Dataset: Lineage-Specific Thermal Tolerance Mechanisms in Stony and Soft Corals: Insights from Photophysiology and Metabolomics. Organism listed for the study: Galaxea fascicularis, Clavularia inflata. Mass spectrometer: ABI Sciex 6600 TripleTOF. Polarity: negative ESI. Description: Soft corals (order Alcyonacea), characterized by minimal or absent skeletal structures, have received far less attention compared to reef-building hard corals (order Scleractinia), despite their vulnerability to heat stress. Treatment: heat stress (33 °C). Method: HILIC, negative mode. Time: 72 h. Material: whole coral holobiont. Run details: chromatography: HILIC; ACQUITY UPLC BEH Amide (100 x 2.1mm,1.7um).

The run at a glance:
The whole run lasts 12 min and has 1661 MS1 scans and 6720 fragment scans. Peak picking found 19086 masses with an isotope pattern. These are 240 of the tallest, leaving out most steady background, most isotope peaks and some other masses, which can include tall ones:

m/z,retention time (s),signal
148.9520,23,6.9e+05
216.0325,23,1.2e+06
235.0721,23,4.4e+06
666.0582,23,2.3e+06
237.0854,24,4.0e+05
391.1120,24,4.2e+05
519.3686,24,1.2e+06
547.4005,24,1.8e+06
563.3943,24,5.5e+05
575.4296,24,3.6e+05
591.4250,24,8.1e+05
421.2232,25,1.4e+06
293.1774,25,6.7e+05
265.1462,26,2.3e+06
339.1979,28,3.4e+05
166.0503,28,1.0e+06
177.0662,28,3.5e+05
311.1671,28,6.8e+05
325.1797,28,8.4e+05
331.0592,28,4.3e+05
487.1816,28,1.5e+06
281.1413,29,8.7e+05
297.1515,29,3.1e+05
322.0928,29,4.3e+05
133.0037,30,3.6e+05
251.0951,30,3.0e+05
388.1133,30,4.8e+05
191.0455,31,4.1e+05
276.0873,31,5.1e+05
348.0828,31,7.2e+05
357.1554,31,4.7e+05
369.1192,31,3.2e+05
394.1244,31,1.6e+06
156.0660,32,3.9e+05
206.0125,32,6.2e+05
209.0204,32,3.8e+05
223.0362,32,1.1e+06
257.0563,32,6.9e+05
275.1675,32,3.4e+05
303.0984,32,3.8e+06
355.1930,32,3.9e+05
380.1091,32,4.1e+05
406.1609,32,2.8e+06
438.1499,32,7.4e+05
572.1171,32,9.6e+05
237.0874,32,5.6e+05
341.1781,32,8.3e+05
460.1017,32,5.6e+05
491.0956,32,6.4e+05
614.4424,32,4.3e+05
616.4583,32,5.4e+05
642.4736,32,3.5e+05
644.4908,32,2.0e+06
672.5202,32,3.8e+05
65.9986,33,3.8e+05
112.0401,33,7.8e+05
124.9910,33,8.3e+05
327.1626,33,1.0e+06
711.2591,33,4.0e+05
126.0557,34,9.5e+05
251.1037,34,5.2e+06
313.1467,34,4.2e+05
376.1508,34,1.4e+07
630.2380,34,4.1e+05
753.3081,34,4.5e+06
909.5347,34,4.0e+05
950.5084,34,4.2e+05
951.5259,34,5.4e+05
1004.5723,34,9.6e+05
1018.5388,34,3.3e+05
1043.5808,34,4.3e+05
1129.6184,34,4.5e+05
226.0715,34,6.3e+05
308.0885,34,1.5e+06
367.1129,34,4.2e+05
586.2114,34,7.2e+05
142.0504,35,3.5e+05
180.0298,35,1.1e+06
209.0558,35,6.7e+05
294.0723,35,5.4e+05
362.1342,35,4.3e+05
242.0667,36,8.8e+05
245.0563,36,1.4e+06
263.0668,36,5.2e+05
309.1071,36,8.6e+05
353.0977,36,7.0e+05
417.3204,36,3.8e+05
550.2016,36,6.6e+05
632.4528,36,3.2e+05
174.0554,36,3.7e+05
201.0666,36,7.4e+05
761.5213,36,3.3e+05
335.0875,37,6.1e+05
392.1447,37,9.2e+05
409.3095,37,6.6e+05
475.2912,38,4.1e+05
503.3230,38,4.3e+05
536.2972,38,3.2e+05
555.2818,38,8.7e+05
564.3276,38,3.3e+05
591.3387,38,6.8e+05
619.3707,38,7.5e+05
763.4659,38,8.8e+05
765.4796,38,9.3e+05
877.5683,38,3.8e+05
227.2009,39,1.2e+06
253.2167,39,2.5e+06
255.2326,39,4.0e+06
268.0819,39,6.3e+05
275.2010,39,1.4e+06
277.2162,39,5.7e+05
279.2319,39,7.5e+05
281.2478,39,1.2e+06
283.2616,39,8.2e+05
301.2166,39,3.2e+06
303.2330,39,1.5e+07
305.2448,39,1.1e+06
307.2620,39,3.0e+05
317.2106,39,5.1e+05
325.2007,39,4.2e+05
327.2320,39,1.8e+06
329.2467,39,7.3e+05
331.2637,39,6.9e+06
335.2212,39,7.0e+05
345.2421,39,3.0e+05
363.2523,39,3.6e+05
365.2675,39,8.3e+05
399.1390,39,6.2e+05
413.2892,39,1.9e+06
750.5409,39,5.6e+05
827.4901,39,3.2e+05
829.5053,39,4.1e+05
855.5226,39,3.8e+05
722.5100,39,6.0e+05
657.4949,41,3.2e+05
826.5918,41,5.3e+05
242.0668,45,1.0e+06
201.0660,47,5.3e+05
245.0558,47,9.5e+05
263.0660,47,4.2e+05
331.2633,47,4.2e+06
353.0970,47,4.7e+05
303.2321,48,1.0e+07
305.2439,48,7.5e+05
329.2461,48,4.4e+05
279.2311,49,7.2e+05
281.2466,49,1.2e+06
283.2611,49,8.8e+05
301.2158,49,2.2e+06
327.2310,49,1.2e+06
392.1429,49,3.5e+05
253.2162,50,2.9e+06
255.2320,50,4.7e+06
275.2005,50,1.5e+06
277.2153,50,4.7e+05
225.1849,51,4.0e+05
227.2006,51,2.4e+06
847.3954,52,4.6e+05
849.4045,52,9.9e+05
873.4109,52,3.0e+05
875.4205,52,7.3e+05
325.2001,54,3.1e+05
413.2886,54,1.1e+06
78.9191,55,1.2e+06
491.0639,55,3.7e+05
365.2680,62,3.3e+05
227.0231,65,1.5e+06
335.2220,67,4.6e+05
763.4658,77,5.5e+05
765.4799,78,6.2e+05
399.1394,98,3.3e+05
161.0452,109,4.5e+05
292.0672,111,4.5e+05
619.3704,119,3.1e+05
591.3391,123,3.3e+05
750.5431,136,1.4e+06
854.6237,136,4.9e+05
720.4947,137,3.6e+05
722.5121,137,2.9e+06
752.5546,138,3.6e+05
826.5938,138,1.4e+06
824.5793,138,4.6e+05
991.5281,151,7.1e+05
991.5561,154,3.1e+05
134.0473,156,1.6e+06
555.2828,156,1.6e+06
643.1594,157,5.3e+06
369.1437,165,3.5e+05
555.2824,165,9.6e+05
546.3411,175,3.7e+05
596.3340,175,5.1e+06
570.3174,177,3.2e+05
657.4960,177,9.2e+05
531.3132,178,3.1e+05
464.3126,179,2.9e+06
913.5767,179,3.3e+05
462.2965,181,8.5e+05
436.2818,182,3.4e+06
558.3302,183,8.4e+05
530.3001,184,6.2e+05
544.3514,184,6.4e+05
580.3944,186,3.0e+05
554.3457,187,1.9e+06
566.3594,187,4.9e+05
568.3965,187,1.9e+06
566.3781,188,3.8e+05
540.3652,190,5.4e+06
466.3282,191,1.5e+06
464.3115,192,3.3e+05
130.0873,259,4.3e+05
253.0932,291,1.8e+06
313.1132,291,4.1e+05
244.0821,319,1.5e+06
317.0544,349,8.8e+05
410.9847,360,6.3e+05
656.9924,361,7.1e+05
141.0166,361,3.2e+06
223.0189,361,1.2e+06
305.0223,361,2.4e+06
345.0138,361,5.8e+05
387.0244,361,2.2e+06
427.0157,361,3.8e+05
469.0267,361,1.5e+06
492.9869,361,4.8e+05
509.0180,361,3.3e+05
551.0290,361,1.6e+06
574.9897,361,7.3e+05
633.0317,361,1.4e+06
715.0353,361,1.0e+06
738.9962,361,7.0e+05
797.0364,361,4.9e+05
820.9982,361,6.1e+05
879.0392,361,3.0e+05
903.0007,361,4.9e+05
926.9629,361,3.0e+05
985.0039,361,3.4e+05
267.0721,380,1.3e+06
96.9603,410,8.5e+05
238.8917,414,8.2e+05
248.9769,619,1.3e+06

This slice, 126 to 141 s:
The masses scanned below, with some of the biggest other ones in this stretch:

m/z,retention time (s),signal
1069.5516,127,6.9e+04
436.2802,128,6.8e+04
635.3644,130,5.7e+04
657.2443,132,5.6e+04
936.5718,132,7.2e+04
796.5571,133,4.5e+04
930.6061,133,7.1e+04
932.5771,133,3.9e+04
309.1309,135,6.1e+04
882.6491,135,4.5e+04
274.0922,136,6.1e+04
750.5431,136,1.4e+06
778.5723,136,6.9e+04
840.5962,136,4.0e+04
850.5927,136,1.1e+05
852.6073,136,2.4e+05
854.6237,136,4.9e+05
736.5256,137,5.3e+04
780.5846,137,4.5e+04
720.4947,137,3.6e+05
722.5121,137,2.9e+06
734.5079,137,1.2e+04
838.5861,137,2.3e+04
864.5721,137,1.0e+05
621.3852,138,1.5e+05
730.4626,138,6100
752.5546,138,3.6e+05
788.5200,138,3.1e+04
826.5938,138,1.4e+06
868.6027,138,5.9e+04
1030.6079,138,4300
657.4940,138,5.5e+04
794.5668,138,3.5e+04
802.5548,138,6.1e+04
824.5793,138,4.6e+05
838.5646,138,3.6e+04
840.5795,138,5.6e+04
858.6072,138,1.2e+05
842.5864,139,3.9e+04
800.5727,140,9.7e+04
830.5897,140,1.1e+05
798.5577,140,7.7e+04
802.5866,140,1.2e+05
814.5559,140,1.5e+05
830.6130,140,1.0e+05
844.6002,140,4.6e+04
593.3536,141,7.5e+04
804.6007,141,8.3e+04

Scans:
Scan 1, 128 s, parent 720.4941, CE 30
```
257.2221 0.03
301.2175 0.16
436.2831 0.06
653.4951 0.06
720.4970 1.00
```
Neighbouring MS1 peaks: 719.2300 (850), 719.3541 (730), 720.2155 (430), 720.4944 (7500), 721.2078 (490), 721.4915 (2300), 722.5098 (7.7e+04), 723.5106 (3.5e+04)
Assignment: Probably PE O-36:6, C41H72NO7P, as [M-H]-.

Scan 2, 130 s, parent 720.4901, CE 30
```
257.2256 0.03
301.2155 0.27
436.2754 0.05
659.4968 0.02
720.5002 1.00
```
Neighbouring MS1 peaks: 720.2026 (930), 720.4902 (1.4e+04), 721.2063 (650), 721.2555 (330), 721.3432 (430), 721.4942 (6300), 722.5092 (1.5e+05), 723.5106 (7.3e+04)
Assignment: A weak lead: PE O-36:6, C41H72NO7P, [M-H]-.

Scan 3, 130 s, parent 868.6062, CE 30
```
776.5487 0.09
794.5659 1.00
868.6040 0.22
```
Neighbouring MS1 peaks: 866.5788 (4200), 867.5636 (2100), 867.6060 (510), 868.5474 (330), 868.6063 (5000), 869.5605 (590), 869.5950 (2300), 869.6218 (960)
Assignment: Ion formula probably C48H87NO10P-.

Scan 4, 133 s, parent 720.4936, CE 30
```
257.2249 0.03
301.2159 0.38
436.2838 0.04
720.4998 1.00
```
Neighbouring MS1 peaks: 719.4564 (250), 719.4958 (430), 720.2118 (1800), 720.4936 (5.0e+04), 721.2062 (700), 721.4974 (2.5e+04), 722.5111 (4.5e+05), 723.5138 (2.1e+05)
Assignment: A weak lead: PE O-36:6, C41H72NO7P, [M-H]-.

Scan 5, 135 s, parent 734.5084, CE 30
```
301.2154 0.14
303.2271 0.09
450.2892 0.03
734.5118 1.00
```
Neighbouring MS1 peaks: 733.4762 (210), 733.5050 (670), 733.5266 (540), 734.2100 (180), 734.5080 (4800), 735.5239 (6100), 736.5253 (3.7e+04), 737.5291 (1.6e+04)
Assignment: Ion formula probably C42H73NO7P-.

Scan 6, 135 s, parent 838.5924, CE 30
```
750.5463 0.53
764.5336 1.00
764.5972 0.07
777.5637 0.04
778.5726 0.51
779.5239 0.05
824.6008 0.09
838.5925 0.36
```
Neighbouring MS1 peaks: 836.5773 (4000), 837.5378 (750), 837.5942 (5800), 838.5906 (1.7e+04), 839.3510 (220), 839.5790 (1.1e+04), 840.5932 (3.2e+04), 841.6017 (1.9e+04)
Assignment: Mass differences fit C2H4O2 to 778.5726. Ion formula probably C47H85NO9P-. Likely class: Glycerophospholipids. This ion alone may not settle the call.

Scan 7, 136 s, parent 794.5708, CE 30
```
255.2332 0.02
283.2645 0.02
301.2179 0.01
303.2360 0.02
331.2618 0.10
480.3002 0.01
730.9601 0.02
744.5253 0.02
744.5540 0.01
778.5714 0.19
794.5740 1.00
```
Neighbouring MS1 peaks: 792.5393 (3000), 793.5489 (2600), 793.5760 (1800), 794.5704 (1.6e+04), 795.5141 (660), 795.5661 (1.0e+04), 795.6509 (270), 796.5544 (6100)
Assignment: Elutes with scan 3, whose fragments include this mass, so it may be a piece broken off in the ion source. From this scan alone: Fragments: 331.2618 C22H35O2-, 303.2360 C20H31O2-. Ion formula probably C45H81NO8P-.

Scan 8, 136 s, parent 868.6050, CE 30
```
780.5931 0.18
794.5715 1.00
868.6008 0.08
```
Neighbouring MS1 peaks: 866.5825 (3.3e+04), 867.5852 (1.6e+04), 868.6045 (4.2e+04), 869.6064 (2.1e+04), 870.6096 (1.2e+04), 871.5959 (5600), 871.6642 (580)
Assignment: Ion formula probably C48H87NO10P-.

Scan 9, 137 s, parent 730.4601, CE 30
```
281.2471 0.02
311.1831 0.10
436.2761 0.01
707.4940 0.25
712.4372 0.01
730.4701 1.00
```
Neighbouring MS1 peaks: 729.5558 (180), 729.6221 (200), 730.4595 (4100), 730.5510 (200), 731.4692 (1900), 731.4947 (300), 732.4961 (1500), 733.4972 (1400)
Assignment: Ion formula probably C39H70ClNO7P-. This ion alone may not settle the call.

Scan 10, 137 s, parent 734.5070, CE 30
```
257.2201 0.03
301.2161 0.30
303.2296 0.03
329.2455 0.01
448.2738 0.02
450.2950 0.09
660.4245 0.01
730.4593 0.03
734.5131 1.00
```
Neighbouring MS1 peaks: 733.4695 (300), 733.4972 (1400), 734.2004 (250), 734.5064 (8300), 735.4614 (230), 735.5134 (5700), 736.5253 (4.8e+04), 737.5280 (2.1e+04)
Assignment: Ion formula probably C42H73NO7P-.

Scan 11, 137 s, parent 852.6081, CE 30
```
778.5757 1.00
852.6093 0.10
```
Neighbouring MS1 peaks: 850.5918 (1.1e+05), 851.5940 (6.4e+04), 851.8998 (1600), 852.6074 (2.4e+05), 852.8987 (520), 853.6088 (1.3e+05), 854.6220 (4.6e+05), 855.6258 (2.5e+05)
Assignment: Probably PC O-38:5, C46H84NO7P, as [M+CH3COO]-.

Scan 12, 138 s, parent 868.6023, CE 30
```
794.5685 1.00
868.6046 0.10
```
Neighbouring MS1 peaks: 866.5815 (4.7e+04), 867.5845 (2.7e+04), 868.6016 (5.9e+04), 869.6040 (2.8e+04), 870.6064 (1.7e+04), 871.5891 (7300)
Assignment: A weak lead: PE 42:4, C47H86NO8P, [M+HCOO]-.

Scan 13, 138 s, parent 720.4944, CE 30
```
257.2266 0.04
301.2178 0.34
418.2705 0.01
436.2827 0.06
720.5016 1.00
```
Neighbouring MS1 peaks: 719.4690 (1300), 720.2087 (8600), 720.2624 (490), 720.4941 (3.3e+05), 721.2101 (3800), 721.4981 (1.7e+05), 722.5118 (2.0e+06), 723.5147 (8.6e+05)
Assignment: A weak lead: PE O-36:6, C41H72NO7P, [M-H]-.

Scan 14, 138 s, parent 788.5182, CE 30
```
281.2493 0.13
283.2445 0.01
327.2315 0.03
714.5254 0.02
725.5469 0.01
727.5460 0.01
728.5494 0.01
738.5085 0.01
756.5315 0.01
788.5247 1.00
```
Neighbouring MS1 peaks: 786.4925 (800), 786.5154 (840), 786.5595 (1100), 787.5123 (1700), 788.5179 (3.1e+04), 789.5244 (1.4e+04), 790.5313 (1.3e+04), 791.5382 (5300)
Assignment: Mass differences fit C2H2O3 to 714.5254. Fragments: 738.5085 C41H73NO8P-, 283.2445 C21H31-, 281.2493 C18H33O2-. C45H75NO8P-; most likely C45H76NO8P as [M-H]-. No structure assigned. Likely class: Glycerophospholipids.

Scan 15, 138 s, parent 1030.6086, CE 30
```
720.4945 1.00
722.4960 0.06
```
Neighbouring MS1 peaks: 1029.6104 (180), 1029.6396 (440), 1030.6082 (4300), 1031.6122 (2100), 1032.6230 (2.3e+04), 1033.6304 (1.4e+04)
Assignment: Ion formula probably C56H88NO16-.
Ranked candidates for C55H87NO14 [M+HCOO]-: Umirolimus, CCOCCOC1CCC(CC(C)C2CC(=O)C(C)C=C(C)C(O)C(OC)C(=O)C(C)CC(C)C=CC=CC=C(C)C(OC)CC3CCC(C)C(O)(O3)C(=O)C(=O)N3CCCCC3C(=O)O2)CC1OC: 43% | other: 57%

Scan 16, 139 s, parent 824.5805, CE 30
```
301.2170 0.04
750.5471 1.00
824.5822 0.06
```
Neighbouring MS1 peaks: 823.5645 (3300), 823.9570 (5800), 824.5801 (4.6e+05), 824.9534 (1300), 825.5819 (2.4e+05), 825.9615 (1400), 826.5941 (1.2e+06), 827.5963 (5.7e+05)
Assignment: A weak lead: PC O-36:5, C44H80NO7P, [M+CH3COO]-.

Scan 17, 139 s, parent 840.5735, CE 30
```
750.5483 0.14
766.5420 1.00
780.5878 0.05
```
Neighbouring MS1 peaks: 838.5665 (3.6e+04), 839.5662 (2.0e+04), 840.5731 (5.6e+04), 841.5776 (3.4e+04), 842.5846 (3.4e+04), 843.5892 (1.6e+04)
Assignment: Ion formula probably C46H83NO10P-. Likely class: Glycerophospholipids. A better scan would help confirm this.

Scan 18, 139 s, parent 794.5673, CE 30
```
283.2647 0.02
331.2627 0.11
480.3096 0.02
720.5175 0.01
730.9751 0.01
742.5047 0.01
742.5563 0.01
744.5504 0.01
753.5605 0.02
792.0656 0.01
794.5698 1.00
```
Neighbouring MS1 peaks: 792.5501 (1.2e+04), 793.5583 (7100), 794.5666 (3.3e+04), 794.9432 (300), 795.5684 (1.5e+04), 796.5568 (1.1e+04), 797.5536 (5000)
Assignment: Comes out with scan 12, which has this ion among its fragments, so it may be a piece broken off in the ion source. Without that clue: Assigned product ions: 480.3096 C23H47NO7P-, 331.2627 C22H35O2-, 283.2647 C18H35O2-. Ion formula probably C45H81NO8P-.

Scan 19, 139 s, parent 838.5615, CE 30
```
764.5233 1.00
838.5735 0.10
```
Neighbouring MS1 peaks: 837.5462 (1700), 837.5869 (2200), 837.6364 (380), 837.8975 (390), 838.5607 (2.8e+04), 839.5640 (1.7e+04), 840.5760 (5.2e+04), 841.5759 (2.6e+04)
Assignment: Ion formula probably C46H81NO10P-. Likely class: Glycerophospholipids.

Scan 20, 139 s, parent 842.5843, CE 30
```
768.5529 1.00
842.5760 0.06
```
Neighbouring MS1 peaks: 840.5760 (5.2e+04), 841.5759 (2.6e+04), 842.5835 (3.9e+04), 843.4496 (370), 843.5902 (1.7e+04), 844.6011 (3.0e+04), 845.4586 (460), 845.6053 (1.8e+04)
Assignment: C46H85NO10P-; most likely C44H82NO8P as [M+CH3COO]-. No structure assigned. Likely class: Glycerophospholipids.

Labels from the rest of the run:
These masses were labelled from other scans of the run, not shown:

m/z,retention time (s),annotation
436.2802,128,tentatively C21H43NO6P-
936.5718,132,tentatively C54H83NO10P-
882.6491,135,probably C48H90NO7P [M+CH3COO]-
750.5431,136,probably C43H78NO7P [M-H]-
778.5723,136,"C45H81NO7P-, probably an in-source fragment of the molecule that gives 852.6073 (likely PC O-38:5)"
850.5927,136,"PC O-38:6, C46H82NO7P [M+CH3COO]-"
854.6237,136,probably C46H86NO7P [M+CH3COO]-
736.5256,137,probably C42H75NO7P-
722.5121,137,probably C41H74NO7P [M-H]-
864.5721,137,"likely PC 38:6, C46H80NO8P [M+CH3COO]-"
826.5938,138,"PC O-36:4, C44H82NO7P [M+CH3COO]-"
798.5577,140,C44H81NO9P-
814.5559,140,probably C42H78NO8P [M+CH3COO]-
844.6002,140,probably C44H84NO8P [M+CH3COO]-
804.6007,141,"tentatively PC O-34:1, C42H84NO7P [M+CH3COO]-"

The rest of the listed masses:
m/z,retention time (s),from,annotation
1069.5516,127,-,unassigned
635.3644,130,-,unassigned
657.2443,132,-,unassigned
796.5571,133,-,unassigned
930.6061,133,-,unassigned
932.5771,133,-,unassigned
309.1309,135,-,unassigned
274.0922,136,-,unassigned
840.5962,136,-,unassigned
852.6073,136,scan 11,"likely PC O-38:5, C46H84NO7P [M+CH3COO]-"
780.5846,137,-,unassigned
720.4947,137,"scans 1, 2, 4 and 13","likely PE O-36:6, C41H72NO7P [M-H]-"
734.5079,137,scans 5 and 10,tentatively C42H73NO7P-
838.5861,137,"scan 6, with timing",probably [M+HCOO]- of the molecule that gives 852.6073 (likely PC O-38:5)
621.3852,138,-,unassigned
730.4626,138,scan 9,tentatively C39H70ClNO7P-
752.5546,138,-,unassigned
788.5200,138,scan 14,probably C45H76NO8P [M-H]-
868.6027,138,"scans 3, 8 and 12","tentatively PE 42:4, C47H86NO8P [M+HCOO]-"
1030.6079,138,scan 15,tentatively C56H88NO16-
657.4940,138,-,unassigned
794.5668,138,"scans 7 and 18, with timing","C45H81NO8P-, probably an in-source fragment of the molecule that gives 868.6027 (tentatively PE 42:4)"
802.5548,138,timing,probably [M+Cl]- of the molecule that gives 826.5938 (PC O-36:4)
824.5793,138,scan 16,"tentatively PC O-36:5, C44H80NO7P [M+CH3COO]-"
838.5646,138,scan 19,tentatively C46H81NO10P-
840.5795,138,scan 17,tentatively C46H83NO10P-
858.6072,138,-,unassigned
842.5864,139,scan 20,probably C44H82NO8P [M+CH3COO]-
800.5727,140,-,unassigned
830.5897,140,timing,probably [M+HCOO]- of the molecule that gives 844.6002 (C44H84NO8P)
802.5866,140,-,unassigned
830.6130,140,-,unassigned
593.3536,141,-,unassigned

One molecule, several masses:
- At 136 s, 3 masses probably come from one molecule, likely PC O-38:5 (C46H84NO7P): 852.6073 [M+CH3COO]-, 838.5861 [M+HCOO]- and 778.5723 fragment.
- At 138 s, 2 masses probably come from one molecule, PC O-36:4 (C44H82NO7P): 826.5938 [M+CH3COO]- and 802.5548 [M+Cl]-.
- At 138 s, 2 masses probably come from one molecule, tentatively PE 42:4 (C47H86NO8P): 868.6027 [M+HCOO]- and 794.5668 fragment.
- At 140 s, 2 masses probably come from one molecule, C44H84NO8P: 844.6002 [M+CH3COO]- and 830.5897 [M+HCOO]-.